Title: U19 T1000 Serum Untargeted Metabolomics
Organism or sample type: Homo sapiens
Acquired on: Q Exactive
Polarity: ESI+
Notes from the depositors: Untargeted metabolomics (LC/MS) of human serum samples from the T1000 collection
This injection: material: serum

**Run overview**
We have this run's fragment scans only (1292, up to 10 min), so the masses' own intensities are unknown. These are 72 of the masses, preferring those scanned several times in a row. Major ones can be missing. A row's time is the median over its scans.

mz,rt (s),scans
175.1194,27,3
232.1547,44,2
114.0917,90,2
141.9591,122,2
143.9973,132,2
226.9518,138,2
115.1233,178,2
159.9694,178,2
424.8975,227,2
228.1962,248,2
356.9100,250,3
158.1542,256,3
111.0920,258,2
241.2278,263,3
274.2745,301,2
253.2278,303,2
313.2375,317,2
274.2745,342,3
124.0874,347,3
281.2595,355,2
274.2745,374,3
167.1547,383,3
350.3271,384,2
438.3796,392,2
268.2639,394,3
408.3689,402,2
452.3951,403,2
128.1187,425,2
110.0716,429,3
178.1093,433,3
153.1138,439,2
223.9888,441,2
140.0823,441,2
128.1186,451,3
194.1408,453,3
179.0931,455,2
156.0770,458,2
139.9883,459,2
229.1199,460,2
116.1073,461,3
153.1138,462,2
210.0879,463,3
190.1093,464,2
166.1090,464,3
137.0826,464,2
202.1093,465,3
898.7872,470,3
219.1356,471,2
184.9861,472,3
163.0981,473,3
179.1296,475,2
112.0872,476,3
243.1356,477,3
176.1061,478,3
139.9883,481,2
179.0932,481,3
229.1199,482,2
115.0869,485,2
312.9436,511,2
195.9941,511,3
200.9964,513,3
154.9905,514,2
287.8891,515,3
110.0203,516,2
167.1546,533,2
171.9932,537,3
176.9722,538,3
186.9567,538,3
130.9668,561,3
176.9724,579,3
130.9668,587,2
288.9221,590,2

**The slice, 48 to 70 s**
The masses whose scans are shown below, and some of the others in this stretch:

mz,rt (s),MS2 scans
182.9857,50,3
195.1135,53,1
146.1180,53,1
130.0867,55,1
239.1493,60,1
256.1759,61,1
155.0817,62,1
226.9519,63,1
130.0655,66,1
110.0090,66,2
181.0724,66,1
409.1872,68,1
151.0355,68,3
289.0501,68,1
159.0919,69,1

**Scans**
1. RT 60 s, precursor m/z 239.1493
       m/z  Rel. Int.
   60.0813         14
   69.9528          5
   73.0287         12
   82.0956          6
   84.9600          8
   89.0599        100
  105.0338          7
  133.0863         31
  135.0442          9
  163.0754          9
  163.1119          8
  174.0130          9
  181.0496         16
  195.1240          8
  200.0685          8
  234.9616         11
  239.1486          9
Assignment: [M+H]+ of C10H22O6, probably pentaethylene glycol, OCCOCCOCCOCCOCCO. Confidence 0.72.
Chance of each structure for C10H22O6 [M+H]+:
  pentaethylene glycol, OCCOCCOCCOCCOCCO (0.72)
  something else (0.28)
Peak formulas, by exact mass:
  73.0287 C3H5O2+
  89.0599 C4H9O2+ (piece *CCOCCO)
  105.0338 C7H5O+
  133.0863 C6H13O3+ (piece *CCOCCOCCO)
  195.1240 C8H19O5+ (loss of C2H4O)
  239.1486 precursor

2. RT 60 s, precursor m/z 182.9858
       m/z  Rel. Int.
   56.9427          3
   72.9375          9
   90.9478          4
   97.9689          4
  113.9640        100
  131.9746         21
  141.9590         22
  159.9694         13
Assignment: Likely inorganic or metal-containing ion. Confidence 0.80.

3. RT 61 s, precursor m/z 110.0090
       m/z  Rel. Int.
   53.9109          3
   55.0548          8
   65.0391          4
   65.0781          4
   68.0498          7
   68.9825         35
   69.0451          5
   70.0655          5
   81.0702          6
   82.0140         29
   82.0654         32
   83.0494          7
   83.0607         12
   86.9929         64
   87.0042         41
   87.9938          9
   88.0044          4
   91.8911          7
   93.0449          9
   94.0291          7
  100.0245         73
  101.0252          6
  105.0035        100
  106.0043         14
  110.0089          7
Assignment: Likely magnesium adduct ion: MgC3H4NO2+. Confidence 0.96.

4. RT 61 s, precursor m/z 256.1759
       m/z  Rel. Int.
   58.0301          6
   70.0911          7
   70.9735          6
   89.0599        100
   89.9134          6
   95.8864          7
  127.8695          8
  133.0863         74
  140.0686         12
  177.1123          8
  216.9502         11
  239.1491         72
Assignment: Elutes with scan 1, and together they fit one molecule, C10H22O6, as [M+H]+ there and [M+NH4]+ here. [M+NH4]+ of C10H22O6, probably pentaethylene glycol, OCCOCCOCCOCCOCCO. Confidence 0.89.
Chance of each structure for C10H22O6 [M+NH4]+:
  pentaethylene glycol, OCCOCCOCCOCCOCCO (0.89)
  something else (0.11)
Peak formulas, by exact mass:
  89.0599 C4H9O2+ (piece *CCOCCO)
  133.0863 C6H13O3+ (piece *CCOCCOCCO)
  177.1123 C8H17O4+ (piece *CCOCCOCCOCCO)
  239.1491 C10H23O6+ (loss of NH3)

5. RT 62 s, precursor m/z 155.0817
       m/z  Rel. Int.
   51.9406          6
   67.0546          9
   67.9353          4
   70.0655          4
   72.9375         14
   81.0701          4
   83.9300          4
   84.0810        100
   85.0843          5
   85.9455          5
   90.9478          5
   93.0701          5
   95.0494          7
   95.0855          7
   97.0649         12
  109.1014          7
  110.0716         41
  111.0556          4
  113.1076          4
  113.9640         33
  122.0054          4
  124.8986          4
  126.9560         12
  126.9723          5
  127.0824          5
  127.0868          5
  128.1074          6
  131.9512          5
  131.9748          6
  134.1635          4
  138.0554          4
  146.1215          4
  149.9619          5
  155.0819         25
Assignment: Likely formula C7H10N2O2 ([M+H]+, ion C7H11N2O2+). Confidence 0.88.
Chance of each structure for C7H10N2O2 [M+H]+:
  1,3-diazaspiro[4.4]nonane-2,4-dione, O=C1NC(=O)C2(CCCC2)N1 (0.25)
  something else (0.75)
Peak formulas, by exact mass:
  67.0546 C5H7+ (loss of C2H4N2O2)
  81.0701 C6H9+ (loss of CH2N2O2)
  84.0810 C5H10N+ (loss of C2HNO2)
  95.0494 C6H7O+ (loss of CH4N2O)
  97.0649 C6H9O+ (loss of CH2N2O)
  111.0556 C5H7N2O+ (loss of C2H4O)
  127.0868 C6H11N2O+ (loss of CO)
  138.0554 C7H8NO2+ (loss of NH3)
  155.0819 precursor

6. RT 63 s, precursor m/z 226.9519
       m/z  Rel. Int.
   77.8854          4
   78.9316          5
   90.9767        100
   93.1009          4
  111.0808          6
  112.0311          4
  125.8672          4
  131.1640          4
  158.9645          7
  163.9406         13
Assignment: Likely salt cluster ion. Confidence 0.80.

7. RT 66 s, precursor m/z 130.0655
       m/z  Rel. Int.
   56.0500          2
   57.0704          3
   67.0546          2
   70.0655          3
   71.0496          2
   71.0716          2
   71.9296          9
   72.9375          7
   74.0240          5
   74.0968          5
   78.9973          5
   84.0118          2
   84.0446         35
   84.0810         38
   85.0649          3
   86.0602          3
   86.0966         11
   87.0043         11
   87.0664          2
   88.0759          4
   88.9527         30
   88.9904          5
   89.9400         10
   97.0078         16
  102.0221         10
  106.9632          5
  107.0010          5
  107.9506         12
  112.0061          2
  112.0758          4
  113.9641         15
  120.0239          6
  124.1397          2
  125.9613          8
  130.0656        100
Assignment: Tentative composition C9H8N+. May be an in-source fragment. Much of the strong signal is not assigned to this ion.

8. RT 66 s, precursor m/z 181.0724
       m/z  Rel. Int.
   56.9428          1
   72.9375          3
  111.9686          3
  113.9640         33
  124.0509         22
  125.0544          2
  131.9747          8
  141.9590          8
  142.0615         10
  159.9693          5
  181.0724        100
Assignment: Composition C7H9N4O2+; not identified further.

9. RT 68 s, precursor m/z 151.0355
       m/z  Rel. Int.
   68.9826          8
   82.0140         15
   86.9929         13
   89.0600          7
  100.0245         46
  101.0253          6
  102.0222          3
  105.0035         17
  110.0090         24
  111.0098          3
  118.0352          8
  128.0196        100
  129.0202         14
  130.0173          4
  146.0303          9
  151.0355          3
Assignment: Likely magnesium adduct ion: MgC5H7N2O2+. Confidence 0.79.

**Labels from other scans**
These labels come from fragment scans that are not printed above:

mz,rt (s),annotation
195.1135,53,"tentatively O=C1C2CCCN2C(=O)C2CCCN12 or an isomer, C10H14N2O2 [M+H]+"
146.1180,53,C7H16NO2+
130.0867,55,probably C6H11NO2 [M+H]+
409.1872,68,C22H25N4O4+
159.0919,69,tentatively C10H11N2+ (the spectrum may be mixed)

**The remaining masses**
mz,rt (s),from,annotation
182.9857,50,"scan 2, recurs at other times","probably an inorganic or metal-containing ion (perhaps background, or a peak's tail)"
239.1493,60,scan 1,"likely pentaethylene glycol, C10H22O6 [M+H]+, usually a lab contaminant"
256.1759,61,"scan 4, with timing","probably [M+NH4]+ of the molecule that gives 239.1493 (likely pentaethylene glycol), usually a lab contaminant"
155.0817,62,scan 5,probably C7H10N2O2 [M+H]+
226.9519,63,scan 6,probably a salt cluster ion
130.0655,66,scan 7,tentatively C9H8N+ (the spectrum may be mixed)
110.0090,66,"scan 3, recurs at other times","probably a magnesium adduct ion (perhaps background, or a peak's tail)"
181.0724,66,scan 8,probably C7H9N4O2+
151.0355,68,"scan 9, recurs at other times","probably a magnesium adduct ion (perhaps background, or a peak's tail)"
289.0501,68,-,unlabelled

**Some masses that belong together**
- At 60 s, 2 masses probably come from one molecule, likely pentaethylene glycol (C10H22O6), usually a lab contaminant: 239.1493 [M+H]+ and 256.1759 [M+NH4]+.